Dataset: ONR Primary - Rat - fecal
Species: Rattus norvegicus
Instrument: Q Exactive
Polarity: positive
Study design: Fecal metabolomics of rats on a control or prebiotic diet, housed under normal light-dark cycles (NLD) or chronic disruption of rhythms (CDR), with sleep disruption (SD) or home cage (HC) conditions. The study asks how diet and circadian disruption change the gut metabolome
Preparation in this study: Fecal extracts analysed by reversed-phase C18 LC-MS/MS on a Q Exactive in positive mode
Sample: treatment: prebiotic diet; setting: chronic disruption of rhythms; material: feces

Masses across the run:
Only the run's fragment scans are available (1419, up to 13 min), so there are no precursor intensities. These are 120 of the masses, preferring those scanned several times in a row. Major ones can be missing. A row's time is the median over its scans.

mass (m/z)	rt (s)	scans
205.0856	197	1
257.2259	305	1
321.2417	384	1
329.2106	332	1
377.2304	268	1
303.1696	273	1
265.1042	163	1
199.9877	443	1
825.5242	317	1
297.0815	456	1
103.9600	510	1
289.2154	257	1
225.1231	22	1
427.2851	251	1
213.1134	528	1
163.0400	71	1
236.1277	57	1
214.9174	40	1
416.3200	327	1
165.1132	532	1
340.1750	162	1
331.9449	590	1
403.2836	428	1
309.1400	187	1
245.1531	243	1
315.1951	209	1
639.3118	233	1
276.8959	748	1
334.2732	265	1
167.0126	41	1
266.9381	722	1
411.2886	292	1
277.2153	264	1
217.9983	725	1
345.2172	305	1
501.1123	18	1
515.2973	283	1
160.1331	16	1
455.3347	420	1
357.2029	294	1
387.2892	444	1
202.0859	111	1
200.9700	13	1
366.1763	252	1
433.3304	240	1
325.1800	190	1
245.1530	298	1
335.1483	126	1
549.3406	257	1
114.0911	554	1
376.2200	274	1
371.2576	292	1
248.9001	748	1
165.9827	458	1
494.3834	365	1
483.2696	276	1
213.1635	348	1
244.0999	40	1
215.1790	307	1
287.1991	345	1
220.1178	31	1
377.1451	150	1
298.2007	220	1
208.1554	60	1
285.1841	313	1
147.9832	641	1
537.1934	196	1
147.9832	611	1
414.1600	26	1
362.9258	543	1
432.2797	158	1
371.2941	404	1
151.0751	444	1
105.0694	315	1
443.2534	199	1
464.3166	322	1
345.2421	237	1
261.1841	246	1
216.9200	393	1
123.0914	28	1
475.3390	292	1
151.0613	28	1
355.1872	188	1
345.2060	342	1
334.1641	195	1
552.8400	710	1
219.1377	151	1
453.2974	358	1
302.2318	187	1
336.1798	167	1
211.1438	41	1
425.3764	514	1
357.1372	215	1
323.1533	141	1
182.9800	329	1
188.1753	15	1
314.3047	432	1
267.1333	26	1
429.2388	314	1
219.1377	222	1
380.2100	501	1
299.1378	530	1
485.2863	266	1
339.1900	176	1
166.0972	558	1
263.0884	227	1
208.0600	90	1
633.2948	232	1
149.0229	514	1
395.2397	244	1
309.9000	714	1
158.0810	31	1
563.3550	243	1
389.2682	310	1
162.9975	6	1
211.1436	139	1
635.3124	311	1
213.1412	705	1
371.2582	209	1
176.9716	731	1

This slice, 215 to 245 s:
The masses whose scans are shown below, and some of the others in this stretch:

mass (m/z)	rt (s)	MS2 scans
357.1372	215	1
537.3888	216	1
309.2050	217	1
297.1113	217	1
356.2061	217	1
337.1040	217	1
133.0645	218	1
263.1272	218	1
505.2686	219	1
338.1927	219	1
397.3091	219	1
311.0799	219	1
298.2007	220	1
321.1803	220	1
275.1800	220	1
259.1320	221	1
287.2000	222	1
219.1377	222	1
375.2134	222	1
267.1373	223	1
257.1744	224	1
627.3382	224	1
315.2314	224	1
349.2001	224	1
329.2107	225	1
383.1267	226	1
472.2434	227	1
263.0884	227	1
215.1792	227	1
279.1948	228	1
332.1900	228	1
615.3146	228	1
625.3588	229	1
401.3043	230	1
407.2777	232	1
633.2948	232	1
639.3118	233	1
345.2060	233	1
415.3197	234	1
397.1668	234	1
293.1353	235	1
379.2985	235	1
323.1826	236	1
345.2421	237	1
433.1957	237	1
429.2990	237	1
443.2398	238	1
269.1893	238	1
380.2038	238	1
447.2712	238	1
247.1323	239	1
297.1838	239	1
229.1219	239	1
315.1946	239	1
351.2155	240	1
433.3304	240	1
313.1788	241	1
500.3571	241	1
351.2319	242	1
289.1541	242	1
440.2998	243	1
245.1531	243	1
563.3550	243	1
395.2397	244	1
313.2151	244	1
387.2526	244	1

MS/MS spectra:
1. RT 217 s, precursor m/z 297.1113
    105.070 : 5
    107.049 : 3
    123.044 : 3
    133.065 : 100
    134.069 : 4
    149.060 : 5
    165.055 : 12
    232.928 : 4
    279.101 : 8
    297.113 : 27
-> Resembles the [M+H-H2O]+ spectrum of Enterolactone (O=C1OCC(Cc2cccc(O)c2)C1Cc1cccc(O)c1, m/z 281.1172); the precursor differs by +O. That gives C18H17O4+. Reads as an extra oxygen (hydroxylated or oxidized form). The link is tentative.
Assigned peaks: 297.113 = precursor; 279.101 = C18H15O3+ loss of H2O; 165.055 = C9H9O3+ loss of C9H8O; 149.060 = C9H9O2+ loss of C9H8O2; 133.065 = C9H9O+ loss of C9H8O3; 123.044 = C7H7O2+ loss of C11H10O2; 107.049 = C7H7O+ loss of C11H10O3; 105.070 = C8H9+ loss of C10H8O4

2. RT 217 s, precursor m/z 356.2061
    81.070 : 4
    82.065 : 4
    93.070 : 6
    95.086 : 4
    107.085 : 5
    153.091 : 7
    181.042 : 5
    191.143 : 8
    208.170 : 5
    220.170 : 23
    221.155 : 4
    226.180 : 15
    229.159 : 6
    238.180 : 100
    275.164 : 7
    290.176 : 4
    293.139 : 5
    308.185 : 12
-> Best ion formula, uncertain: C18H30NO6+.
Assigned peaks: 308.185 = C17H26NO4+ loss of CH4O2; 293.139 = C16H21O5+; 275.164 = C17H23O3+; 238.180 = C14H24NO2+ loss of C4H6O4; 229.159 = C16H21O+; 226.180 = C13H24NO2+ loss of C5H6O4; 220.170 = C14H22NO+ loss of C4H8O5; 208.170 = C13H22NO+ loss of C5H8O5; 191.143 = C13H19O+ loss of C5H11NO5; 153.091 = C9H13O2+; 107.085 = C8H11+; 95.086 = C7H11+; 93.070 = C7H9+; 82.065 = C5H8N+; 81.070 = C6H9+

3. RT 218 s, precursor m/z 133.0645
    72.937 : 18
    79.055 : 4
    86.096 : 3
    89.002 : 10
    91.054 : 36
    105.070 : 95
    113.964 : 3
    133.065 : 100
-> The ion is C9H9O+.
Assigned peaks: 133.065 = precursor; 105.070 = C8H9+ loss of CO; 91.054 = C7H7+ loss of C2H2O; 79.055 = C6H7+ loss of C3H2O

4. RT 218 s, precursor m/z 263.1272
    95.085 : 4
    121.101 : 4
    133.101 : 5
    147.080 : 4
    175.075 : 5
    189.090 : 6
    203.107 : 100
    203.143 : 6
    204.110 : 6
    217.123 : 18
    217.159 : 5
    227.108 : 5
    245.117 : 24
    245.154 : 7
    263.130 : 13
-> The ion is C15H19O4+.
Assigned peaks: 263.130 = precursor; 245.117 = C15H17O3+ loss of H2O; 227.108 = C15H15O2+ loss of 2 H2O; 217.123 = C14H17O2+ loss of CH2O2; 203.107 = C13H15O2+ loss of C2H4O2; 189.090 = C12H13O2+ loss of C3H6O2; 175.075 = C11H11O2+ loss of C4H8O2; 147.080 = C10H11O+ loss of C5H8O3; 133.101 = C10H13+ loss of C5H6O4; 121.101 = C9H13+ loss of C6H6O4; 95.085 = C7H11+ loss of C8H8O4

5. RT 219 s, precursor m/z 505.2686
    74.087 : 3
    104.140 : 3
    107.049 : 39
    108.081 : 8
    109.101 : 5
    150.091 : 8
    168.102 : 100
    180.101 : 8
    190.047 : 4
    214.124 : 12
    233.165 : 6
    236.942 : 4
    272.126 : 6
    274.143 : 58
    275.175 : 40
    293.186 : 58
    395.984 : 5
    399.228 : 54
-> Best ion formula, uncertain: C30H37N2O5+.
Assigned peaks: 399.228 = C23H31N2O4+ loss of C7H6O; 293.186 = C16H25N2O3+; 275.175 = C16H23N2O2+; 274.143 = C16H20NO3+; 233.165 = C14H21N2O+; 180.101 = C10H14NO2+; 168.102 = C9H14NO2+; 150.091 = C9H12NO+; 109.101 = C8H13+; 108.081 = C7H10N+; 107.049 = C7H7O+

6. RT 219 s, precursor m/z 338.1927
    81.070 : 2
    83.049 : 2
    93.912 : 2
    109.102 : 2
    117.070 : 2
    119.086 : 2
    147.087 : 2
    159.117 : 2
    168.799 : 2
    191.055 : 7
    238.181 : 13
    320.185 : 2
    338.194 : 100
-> Tentatively butoctamide semisuccinate, CCCCC(CC)CNC(=O)CC(C)OC(=O)CCC(=O)O or a related isomer (C16H29NO5, [M+Na]+).
Assigned peaks: 338.194 = precursor; 238.181 = C14H24NO2+ loss of C2H5NaO3; 159.117 = C12H15+; 119.086 = C9H11+; 117.070 = C9H9+; 109.102 = C8H13+; 83.049 = C5H7O+; 81.070 = C6H9+
Candidates for C16H29NO5 [M+Na]+, with the chance of each: butoctamide semisuccinate, CCCCC(CC)CNC(=O)CC(C)OC(=O)CCC(=O)O: 0.33; none of these: 0.67

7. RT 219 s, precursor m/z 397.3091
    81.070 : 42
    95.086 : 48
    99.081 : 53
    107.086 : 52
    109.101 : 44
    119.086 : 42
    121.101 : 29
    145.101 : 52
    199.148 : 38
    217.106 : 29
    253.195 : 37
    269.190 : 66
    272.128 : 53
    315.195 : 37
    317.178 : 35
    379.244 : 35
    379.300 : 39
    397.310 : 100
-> The ion is C27H41O2+. Class: Steroids and steroid derivatives.
Assigned peaks: 397.310 = precursor; 379.300 = C27H39O+ loss of H2O; 269.190 = C19H25O+ loss of C8H16O; 253.195 = C19H25+ loss of C8H16O2; 199.148 = C15H19+ loss of C12H22O2; 145.101 = C11H13+; 121.101 = C9H13+; 119.086 = C9H11+; 109.101 = C8H13+; 107.086 = C8H11+; 99.081 = C6H11O+; 95.086 = C7H11+; 81.070 = C6H9+
Candidates, with the chance of each: Calcitetrol, C=C1C(=CC=C2CCCC3(C)C2CCC3C(C)CCC(O)C(C)(C)O)CC(O)CC1O as [M+H-2H2O]+: 0.13; C=C1CCC(O)CC1=CC=C1CCCC2(C)C(C(C)CC=CC(C)(C)O)=CCC12 as [M+H]+: 0.09; none of these: 0.78

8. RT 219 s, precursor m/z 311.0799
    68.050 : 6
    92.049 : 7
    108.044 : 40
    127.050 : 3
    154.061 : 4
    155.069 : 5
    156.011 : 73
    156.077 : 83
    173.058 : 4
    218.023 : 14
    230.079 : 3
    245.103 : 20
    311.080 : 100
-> Neutral formula C12H14N4O4S ([M+H]+); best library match Sulfadimethoxine, SMILES COc1cc(NS(=O)(=O)c2ccc(N)cc2)nc(OC)n1. The isomer Sulfadoxine (COc1ncnc(NS(=O)(=O)c2ccc(N)cc2)c1OC) fits about as well. Compound class: Benzenoids > Benzene and substituted derivatives.
Assigned peaks: 311.080 = precursor; 245.103 = C12H13N4O2+ loss of H2O2S; 218.023 = C6H8N3O4S+ loss of C6H7N; 156.077 = C6H10N3O2+ loss of C6H5NO2S; 156.011 = C6H6NO2S+ loss of C6H9N3O2; 154.061 = C6H8N3O2+ loss of C6H7NO2S; 127.050 = C5H7N2O2+ loss of C7H8N2O2S; 108.044 = C6H6NO+; 92.049 = C6H6N+

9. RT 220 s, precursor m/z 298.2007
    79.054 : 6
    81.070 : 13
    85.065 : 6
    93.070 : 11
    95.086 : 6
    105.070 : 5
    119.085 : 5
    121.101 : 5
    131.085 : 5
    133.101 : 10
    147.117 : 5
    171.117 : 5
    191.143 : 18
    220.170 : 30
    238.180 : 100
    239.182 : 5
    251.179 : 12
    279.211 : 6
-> The ion is C16H28NO4+.
Assigned peaks: 238.180 = C14H24NO2+ loss of C2H4O2; 220.170 = C14H22NO+ loss of C2H6O3; 191.143 = C13H19O+ loss of C3H9NO3; 171.117 = C13H15+; 147.117 = C11H15+ loss of C5H13NO4; 133.101 = C10H13+ loss of C6H15NO4; 131.085 = C10H11+; 121.101 = C9H13+ loss of C7H15NO4; 119.085 = C9H11+ loss of C7H17NO4; 105.070 = C8H9+ loss of C8H19NO4; 95.086 = C7H11+; 93.070 = C7H9+; 85.065 = C5H9O+; 81.070 = C6H9+; 79.054 = C6H7+

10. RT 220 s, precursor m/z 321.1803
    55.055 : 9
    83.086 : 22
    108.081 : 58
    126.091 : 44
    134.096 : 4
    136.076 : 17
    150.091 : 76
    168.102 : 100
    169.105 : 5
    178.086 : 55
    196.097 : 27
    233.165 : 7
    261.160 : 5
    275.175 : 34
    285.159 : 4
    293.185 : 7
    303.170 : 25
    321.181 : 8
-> C17H25N2O4+; most likely C17H24N2O4 as [M+H]+. No structure assigned.
Assigned peaks: 321.181 = precursor; 303.170 = C17H23N2O3+ loss of H2O; 293.185 = C16H25N2O3+ loss of CO; 275.175 = C16H23N2O2+ loss of CH2O2; 261.160 = C15H21N2O2+ loss of C2H4O2; 233.165 = C14H21N2O+ loss of C3H4O3; 196.097 = C10H14NO3+ loss of C7H11NO; 178.086 = C10H12NO2+ loss of C7H13NO2; 168.102 = C9H14NO2+ loss of C8H11NO2; 150.091 = C9H12NO+ loss of C8H13NO3; 136.076 = C8H10NO+ loss of C9H15NO3; 134.096 = C9H12N+ loss of C8H13NO4; 126.091 = C7H12NO+ loss of C10H13NO3; 108.081 = C7H10N+; 83.086 = C6H11+; 55.055 = C4H7+

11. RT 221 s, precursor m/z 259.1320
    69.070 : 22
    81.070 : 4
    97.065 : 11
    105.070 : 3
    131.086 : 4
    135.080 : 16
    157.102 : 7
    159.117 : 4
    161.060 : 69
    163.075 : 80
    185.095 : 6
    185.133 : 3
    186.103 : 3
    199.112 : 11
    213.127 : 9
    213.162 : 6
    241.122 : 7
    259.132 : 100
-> The ion is C16H19O3+.
Assigned peaks: 259.132 = precursor; 241.122 = C16H17O2+ loss of H2O; 213.127 = C15H17O+ loss of CH2O2; 199.112 = C14H15O+ loss of C2H4O2; 185.133 = C14H17+ loss of C2H2O3; 185.095 = C13H13O+ loss of C3H6O2; 163.075 = C10H11O2+ loss of C6H8O; 161.060 = C10H9O2+ loss of C6H10O; 159.117 = C12H15+ loss of C4H4O3; 157.102 = C12H13+ loss of C4H6O3; 135.080 = C9H11O+ loss of C7H8O2; 131.086 = C10H11+ loss of C6H8O3; 105.070 = C8H9+ loss of C8H10O3; 97.065 = C6H9O+ loss of C10H10O2; 81.070 = C6H9+ loss of C10H10O3; 69.070 = C5H9+ loss of C11H10O3

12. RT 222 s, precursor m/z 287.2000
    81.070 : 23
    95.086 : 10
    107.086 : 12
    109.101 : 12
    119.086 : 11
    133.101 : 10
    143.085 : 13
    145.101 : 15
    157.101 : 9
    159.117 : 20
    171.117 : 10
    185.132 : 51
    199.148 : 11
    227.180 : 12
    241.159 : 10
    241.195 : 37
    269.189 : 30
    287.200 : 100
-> The ion is C19H27O2+.
Assigned peaks: 287.200 = precursor; 269.189 = C19H25O+ loss of H2O; 241.195 = C18H25+ loss of CH2O2; 241.159 = C17H21O+ loss of C2H6O; 227.180 = C17H23+ loss of C2H4O2; 199.148 = C15H19+ loss of C4H8O2; 185.132 = C14H17+ loss of C5H10O2; 171.117 = C13H15+ loss of C6H12O2; 159.117 = C12H15+ loss of C7H12O2; 157.101 = C12H13+ loss of C7H14O2; 145.101 = C11H13+ loss of C8H14O2; 143.085 = C11H11+ loss of C8H16O2; 133.101 = C10H13+ loss of C9H14O2; 119.086 = C9H11+ loss of C10H16O2; 109.101 = C8H13+ loss of C11H14O2; 107.086 = C8H11+ loss of C11H16O2; 95.086 = C7H11+ loss of C12H16O2; 81.070 = C6H9+

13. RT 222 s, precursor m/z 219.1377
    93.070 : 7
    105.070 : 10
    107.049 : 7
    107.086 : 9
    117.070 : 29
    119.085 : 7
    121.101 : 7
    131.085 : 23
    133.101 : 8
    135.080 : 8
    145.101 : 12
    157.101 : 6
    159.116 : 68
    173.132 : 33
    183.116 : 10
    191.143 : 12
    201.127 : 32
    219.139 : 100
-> The ion is C14H19O2+.
Assigned peaks: 219.139 = precursor; 201.127 = C14H17O+ loss of H2O; 191.143 = C13H19O+ loss of CO; 183.116 = C14H15+ loss of 2 H2O; 173.132 = C13H17+ loss of CH2O2; 159.116 = C12H15+ loss of C2H4O2; 157.101 = C12H13+ loss of C2H6O2; 145.101 = C11H13+ loss of C3H6O2; 135.080 = C9H11O+ loss of C5H8O; 133.101 = C10H13+ loss of C4H6O2; 131.085 = C10H11+ loss of C4H8O2; 121.101 = C9H13+ loss of C5H6O2; 119.085 = C9H11+ loss of C5H8O2; 117.070 = C9H9+ loss of C5H10O2; 107.086 = C8H11+ loss of C6H8O2; 107.049 = C7H7O+ loss of C7H12O; 105.070 = C8H9+ loss of C6H10O2; 93.070 = C7H9+ loss of C7H10O2

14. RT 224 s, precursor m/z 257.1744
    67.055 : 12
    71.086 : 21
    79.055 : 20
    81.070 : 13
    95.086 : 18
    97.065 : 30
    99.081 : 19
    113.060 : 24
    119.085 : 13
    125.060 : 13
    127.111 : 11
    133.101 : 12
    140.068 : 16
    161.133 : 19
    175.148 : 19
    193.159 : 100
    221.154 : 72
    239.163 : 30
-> C14H25O4+; most likely C14H24O4 as [M+H]+. No structure assigned.
Assigned peaks: 239.163 = C14H23O3+ loss of H2O; 221.154 = C14H21O2+ loss of 2 H2O; 193.159 = C13H21O+ loss of CH2O2 + H2O; 175.148 = C13H19+; 161.133 = C12H17+; 133.101 = C10H13+; 127.111 = C8H15O+ loss of C6H10O3; 125.060 = C7H9O2+ loss of C7H16O2; 119.085 = C9H11+; 113.060 = C6H9O2+ loss of C8H16O2; 99.081 = C6H11O+ loss of C8H14O3; 97.065 = C6H9O+ loss of C8H16O3; 95.086 = C7H11+ loss of C7H14O4; 81.070 = C6H9+ loss of C8H16O4; 79.055 = C6H7+ loss of C8H18O4; 71.086 = C5H11+ loss of C9H14O4; 67.055 = C5H7+ loss of C9H18O4

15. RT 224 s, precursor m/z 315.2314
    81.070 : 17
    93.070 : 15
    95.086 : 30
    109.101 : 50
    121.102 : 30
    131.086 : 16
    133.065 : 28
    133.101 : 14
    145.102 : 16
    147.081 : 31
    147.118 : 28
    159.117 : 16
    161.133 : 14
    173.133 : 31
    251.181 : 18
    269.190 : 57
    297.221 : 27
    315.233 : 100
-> The ion is C21H31O2+.
Assigned peaks: 315.233 = precursor; 297.221 = C21H29O+ loss of H2O; 269.190 = C19H25O+ loss of C2H6O; 173.133 = C13H17+ loss of C8H14O2; 161.133 = C12H17+ loss of C9H14O2; 159.117 = C12H15+ loss of C9H16O2; 147.118 = C11H15+ loss of C10H16O2; 147.081 = C10H11O+ loss of C11H20O; 145.102 = C11H13+ loss of C10H18O2; 133.101 = C10H13+ loss of C11H18O2; 133.065 = C9H9O+ loss of C12H22O; 131.086 = C10H11+ loss of C11H20O2; 121.102 = C9H13+ loss of C12H18O2; 109.101 = C8H13+; 95.086 = C7H11+; 93.070 = C7H9+; 81.070 = C6H9+

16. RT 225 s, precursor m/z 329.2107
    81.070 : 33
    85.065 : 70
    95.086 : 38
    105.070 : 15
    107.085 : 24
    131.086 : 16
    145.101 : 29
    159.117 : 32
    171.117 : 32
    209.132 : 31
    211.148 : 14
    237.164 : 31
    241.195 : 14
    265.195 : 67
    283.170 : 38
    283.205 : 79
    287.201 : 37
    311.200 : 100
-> The ion is C21H29O3+.
Assigned peaks: 311.200 = C21H27O2+ loss of H2O; 287.201 = C19H27O2+ loss of C2H2O; 283.205 = C20H27O+ loss of CH2O2; 283.170 = C19H23O2+ loss of C2H6O; 265.195 = C20H25+ loss of CH2O2 + H2O; 241.195 = C18H25+ loss of C3H4O3; 237.164 = C18H21+ loss of C3H8O3; 211.148 = C16H19+ loss of C5H10O3; 209.132 = C16H17+ loss of C5H12O3; 171.117 = C13H15+ loss of C8H14O3; 159.117 = C12H15+ loss of C9H14O3; 145.101 = C11H13+ loss of C10H16O3; 131.086 = C10H11+ loss of C11H18O3; 107.085 = C8H11+; 105.070 = C8H9+; 95.086 = C7H11+; 85.065 = C5H9O+; 81.070 = C6H9+
Candidates for C21H28O3 [M+H]+, with the chance of each: CC1OC(=O)C23CCC4C(CCC5CC(=O)CCC54C)C2=CCC13 (in silico): 0.12; none of these: 0.88

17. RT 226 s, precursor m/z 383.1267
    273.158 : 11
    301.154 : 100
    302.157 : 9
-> Candidate ion formulas, none certain: C17H23N2O6S+ 0.23. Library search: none.

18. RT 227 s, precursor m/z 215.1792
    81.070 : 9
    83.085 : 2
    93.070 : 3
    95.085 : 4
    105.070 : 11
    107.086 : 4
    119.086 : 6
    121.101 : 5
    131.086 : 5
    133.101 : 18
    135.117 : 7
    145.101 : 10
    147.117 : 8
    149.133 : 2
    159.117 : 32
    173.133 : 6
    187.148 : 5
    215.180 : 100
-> The ion is C16H23+.
Assigned peaks: 215.180 = precursor; 187.148 = C14H19+ loss of C2H4; 173.133 = C13H17+ loss of C3H6; 159.117 = C12H15+ loss of C4H8; 149.133 = C11H17+ loss of C5H6; 147.117 = C11H15+ loss of C5H8; 145.101 = C11H13+ loss of C5H10; 135.117 = C10H15+ loss of C6H8; 133.101 = C10H13+ loss of C6H10; 131.086 = C10H11+ loss of C6H12; 121.101 = C9H13+ loss of C7H10; 119.086 = C9H11+ loss of C7H12; 107.086 = C8H11+ loss of C8H12; 105.070 = C8H9+ loss of C8H14; 95.085 = C7H11+ loss of C9H12; 93.070 = C7H9+ loss of C9H14; 83.085 = C6H11+ loss of C10H12; 81.070 = C6H9+ loss of C10H14

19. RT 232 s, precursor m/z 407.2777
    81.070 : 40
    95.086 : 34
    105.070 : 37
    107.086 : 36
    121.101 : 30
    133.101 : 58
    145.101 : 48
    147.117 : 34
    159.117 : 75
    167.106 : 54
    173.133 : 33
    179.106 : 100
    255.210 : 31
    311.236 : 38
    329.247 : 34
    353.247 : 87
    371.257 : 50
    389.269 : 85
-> C24H39O5+; most likely C24H38O5 as [M+H]+. No structure assigned. Class: Steroids and steroid derivatives.
Assigned peaks: 389.269 = C24H37O4+ loss of H2O; 371.257 = C24H35O3+ loss of 2 H2O; 353.247 = C24H33O2+ loss of 3 H2O; 329.247 = C22H33O2+ loss of C2H6O3; 311.236 = C22H31O+; 255.210 = C19H27+ loss of C5H12O5; 179.106 = C11H15O2+; 173.133 = C13H17+; 167.106 = C10H15O2+; 159.117 = C12H15+; 147.117 = C11H15+; 145.101 = C11H13+; 133.101 = C10H13+; 121.101 = C9H13+; 107.086 = C8H11+; 105.070 = C8H9+; 95.086 = C7H11+; 81.070 = C6H9+

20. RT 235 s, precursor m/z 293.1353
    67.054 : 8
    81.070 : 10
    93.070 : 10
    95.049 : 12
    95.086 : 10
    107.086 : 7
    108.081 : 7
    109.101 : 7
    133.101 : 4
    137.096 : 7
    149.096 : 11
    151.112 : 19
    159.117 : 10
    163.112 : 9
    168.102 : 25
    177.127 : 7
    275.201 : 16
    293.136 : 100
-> C14H22NaO5+; most likely C14H22O5 as [M+Na]+. No structure assigned.
Assigned peaks: 293.136 = precursor; 177.127 = C12H17O+ loss of C2H5NaO4; 163.112 = C11H15O+ loss of C3H7NaO4; 159.117 = C12H15+; 151.112 = C10H15O+ loss of C4H7NaO4; 149.096 = C10H13O+ loss of C4H9NaO4; 137.096 = C9H13O+ loss of C5H9NaO4; 133.101 = C10H13+ loss of C4H9NaO5; 109.101 = C8H13+ loss of C6H9NaO5; 107.086 = C8H11+ loss of C6H11NaO5; 95.086 = C7H11+ loss of C7H11NaO5; 95.049 = C6H7O+ loss of C8H15NaO4; 93.070 = C7H9+; 81.070 = C6H9+; 67.054 = C5H7+

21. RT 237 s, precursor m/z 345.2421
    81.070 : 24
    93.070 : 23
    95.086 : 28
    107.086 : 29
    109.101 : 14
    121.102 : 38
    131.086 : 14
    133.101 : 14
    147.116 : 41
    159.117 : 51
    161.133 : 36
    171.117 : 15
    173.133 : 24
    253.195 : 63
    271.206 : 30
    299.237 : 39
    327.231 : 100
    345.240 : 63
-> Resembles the [M+H-H2O]+ spectrum of Deoxycholic acid (CC(CCC(=O)O)C1CCC2C3CCC4CC(O)CCC4(C)C3CC(O)C12C, m/z 375.2894); the precursor differs by -C2H6. That gives C22H33O3+. The link is tentative.
Assigned peaks: 345.240 = precursor; 327.231 = C22H31O2+ loss of H2O; 173.133 = C13H17+ loss of C9H16O3; 171.117 = C13H15+ loss of C9H18O3; 161.133 = C12H17+ loss of C10H16O3; 159.117 = C12H15+ loss of C10H18O3; 147.116 = C11H15+ loss of C11H18O3; 133.101 = C10H13+; 131.086 = C10H11+; 121.102 = C9H13+; 109.101 = C8H13+; 107.086 = C8H11+; 95.086 = C7H11+; 93.070 = C7H9+; 81.070 = C6H9+

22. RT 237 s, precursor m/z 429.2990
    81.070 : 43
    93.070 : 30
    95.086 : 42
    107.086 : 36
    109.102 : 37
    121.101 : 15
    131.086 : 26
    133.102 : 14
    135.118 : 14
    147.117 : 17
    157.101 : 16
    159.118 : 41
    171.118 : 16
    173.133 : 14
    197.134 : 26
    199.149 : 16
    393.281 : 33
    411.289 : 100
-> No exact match. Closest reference: 9-acetyl-17-hydroxy-10,14-dimethyl-20-oxahexacyclo[11.9.0.0<2,10>.0<4,9>.0<14, 19>.0<19,21>]docosane, CC(=O)C12CCCCC1CC1C3CC4OC45CC(O)CCC5(C)C3CCC12C ([M+H]+ 387.2894), shifted by +42.0106 (+C2H2O). Ion C27H41O4+, neutral C27H40O4. Treat the relationship as a lead only.
Assigned peaks: 411.289 = C27H39O3+ loss of H2O; 199.149 = C15H19+; 173.133 = C13H17+; 171.118 = C13H15+; 159.118 = C12H15+; 157.101 = C12H13+; 147.117 = C11H15+; 135.118 = C10H15+; 133.102 = C10H13+; 131.086 = C10H11+; 121.101 = C9H13+; 109.102 = C8H13+; 107.086 = C8H11+; 95.086 = C7H11+; 93.070 = C7H9+; 81.070 = C6H9+

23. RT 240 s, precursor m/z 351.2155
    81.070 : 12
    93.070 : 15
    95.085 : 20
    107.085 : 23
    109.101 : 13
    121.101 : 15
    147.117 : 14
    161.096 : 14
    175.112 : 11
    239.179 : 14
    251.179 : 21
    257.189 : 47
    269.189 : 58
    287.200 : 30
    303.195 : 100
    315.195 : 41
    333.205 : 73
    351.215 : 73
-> The ion is C20H31O5+. Class: Prenol lipids.
Assigned peaks: 351.215 = precursor; 333.205 = C20H29O4+ loss of H2O; 315.195 = C20H27O3+ loss of 2 H2O; 303.195 = C19H27O3+ loss of CH4O2; 287.200 = C19H27O2+ loss of CH2O2 + H2O; 269.189 = C19H25O+; 257.189 = C18H25O+ loss of C2H6O4; 251.179 = C19H23+; 239.179 = C18H23+; 175.112 = C12H15O+ loss of C8H16O4; 161.096 = C11H13O+ loss of C9H18O4; 147.117 = C11H15+; 121.101 = C9H13+; 109.101 = C8H13+; 107.085 = C8H11+; 95.085 = C7H11+; 93.070 = C7H9+; 81.070 = C6H9+

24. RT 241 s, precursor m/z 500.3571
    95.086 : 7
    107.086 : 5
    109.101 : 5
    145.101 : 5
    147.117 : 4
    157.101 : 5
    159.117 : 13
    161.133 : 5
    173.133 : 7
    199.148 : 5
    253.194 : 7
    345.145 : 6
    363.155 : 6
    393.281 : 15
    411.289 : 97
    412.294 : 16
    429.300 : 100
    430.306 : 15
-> C27H50NO7+; most likely C27H46O7 as [M+NH4]+. No structure assigned. Class: Steroids and steroid derivatives.
Assigned peaks: 430.306 = C27H42O4+•; 429.300 = C27H41O4+; 411.289 = C27H39O3+; 253.194 = C19H25+; 199.148 = C15H19+; 173.133 = C13H17+; 161.133 = C12H17+; 159.117 = C12H15+; 157.101 = C12H13+; 147.117 = C11H15+; 145.101 = C11H13+; 109.101 = C8H13+; 107.086 = C8H11+; 95.086 = C7H11+

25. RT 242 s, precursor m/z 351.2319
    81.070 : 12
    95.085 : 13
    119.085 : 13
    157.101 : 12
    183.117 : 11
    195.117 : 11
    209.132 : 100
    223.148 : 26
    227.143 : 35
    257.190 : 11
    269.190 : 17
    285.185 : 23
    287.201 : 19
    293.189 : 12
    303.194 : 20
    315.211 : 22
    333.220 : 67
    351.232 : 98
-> Best ion formula, uncertain: C24H31O2+.
Assigned peaks: 351.232 = precursor; 333.220 = C24H29O+ loss of H2O; 315.211 = C24H27+ loss of 2 H2O; 293.189 = C21H25O+ loss of C3H6O; 287.201 = C19H27O2+ loss of C5H4; 285.185 = C19H25O2+ loss of C5H6; 269.190 = C19H25O+ loss of C5H6O; 257.190 = C18H25O+ loss of C6H6O; 227.143 = C16H19O+ loss of C8H12O; 223.148 = C17H19+ loss of C7H12O2; 209.132 = C16H17+ loss of C8H14O2; 195.117 = C15H15+ loss of C9H16O2; 183.117 = C14H15+ loss of C10H16O2; 157.101 = C12H13+ loss of C12H18O2; 119.085 = C9H11+; 95.085 = C7H11+; 81.070 = C6H9+

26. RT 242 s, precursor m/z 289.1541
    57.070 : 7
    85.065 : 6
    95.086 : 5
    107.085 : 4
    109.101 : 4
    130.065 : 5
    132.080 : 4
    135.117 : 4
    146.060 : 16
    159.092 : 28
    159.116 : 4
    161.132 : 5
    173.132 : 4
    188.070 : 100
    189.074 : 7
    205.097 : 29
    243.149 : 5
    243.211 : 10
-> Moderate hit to Trp-C5:0, CCCCC(=O)NC(Cc1c[nH]c2ccccc12)C(=O)O; C16H20N2O3 as [M+H]+. The formula is firmer than the structure.
Assigned peaks: 243.149 = C15H19N2O+ loss of CH2O2; 205.097 = C11H13N2O2+ loss of C5H8O; 188.070 = C11H10NO2+ loss of C5H11NO; 159.092 = C10H11N2+ loss of C6H10O3; 146.060 = C9H8NO+ loss of C7H13NO2; 132.080 = C9H10N+ loss of C7H11NO3; 130.065 = C9H8N+ loss of C7H13NO3; 85.065 = C5H9O+; 57.070 = C4H9+

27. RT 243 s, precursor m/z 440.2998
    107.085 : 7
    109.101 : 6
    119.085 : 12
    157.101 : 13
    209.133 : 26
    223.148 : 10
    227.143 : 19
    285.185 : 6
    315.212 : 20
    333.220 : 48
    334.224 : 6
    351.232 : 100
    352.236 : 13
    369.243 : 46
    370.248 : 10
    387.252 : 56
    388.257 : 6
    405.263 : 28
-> C24H42NO6+; most likely C24H38O6 as [M+NH4]+. No structure assigned. Class: Steroids and steroid derivatives.
Assigned peaks: 405.263 = C24H37O5+ loss of H2O + NH3; 387.252 = C24H35O4+ loss of 2 H2O + NH3; 369.243 = C24H33O3+; 351.232 = C24H31O2+; 227.143 = C16H19O+; 223.148 = C17H19+; 209.133 = C16H17+; 157.101 = C12H13+; 119.085 = C9H11+; 109.101 = C8H13+; 107.085 = C8H11+
Candidates for C24H38O6 [M+NH4]+, with the chance of each: CC(CCC(=O)O)C1CCC2C3C(=O)C(O)C4CC(O)CCC4(C)C3CC(O)C12C: 0.15; CC(CCC(=O)O)C1CCC2C3C(O)CC4CC(O)CCC4(C)C3C(=O)C(O)C12C: 0.11; CC(CCC(=O)O)C1CCC2C3C(O)CC4CC(=O)C(O)CC4(C)C3CC(O)C12C: 0.05; none of these: 0.69

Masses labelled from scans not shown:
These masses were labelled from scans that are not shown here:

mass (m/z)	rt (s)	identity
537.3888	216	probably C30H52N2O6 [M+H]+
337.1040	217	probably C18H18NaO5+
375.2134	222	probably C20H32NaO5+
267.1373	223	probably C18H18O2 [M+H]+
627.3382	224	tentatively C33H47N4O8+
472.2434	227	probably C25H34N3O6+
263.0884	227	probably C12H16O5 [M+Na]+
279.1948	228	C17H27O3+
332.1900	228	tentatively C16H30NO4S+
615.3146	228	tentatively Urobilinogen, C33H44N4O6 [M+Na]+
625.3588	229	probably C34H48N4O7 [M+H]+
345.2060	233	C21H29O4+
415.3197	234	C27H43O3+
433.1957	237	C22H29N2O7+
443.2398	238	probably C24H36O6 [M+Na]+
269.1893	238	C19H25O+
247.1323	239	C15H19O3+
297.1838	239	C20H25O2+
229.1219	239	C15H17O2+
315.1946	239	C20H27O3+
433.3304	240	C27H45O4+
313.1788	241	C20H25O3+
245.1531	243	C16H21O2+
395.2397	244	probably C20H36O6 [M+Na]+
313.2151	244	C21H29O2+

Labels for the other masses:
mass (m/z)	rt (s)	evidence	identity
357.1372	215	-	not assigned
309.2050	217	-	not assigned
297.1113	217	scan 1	C18H17O4+
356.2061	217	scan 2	tentatively C18H30NO6+
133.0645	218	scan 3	C9H9O+
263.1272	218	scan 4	C15H19O4+
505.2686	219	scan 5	tentatively C30H37N2O5+
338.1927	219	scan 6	tentatively butoctamide semisuccinate or an isomer, C16H29NO5 [M+Na]+
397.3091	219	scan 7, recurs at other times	C27H41O2+ (perhaps background, or a peak's tail)
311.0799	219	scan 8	putatively Sulfadimethoxine or an isomer, C12H14N4O4S [M+H]+, often an added standard
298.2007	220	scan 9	C16H28NO4+
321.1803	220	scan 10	probably C17H24N2O4 [M+H]+
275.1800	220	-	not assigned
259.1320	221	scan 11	C16H19O3+
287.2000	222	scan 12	C19H27O2+
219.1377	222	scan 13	C14H19O2+
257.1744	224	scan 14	probably C14H24O4 [M+H]+
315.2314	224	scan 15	C21H31O2+
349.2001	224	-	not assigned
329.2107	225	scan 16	C21H29O3+
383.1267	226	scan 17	not assigned
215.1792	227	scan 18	C16H23+
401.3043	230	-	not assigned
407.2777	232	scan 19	probably C24H38O5 [M+H]+
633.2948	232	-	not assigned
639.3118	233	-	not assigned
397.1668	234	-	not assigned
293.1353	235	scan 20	probably C14H22O5 [M+Na]+
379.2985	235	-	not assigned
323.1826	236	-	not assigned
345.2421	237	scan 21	C22H33O3+
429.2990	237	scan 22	probably C27H40O4 [M+H]+
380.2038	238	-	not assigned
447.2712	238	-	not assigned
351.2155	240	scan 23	C20H31O5+
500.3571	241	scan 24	probably C27H46O7 [M+NH4]+
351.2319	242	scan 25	tentatively C24H31O2+
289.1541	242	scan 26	tentatively Trp-C5:0 or an isomer, C16H20N2O3 [M+H]+
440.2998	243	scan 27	probably C24H38O6 [M+NH4]+
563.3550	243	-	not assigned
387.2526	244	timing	probably [M+H-2H2O]+ of the molecule that gives 440.2998 (C24H38O6)

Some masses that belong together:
- At 243 s, 2 masses probably come from one molecule, C24H38O6: 440.2998 [M+NH4]+ and 387.2526 [M+H-2H2O]+.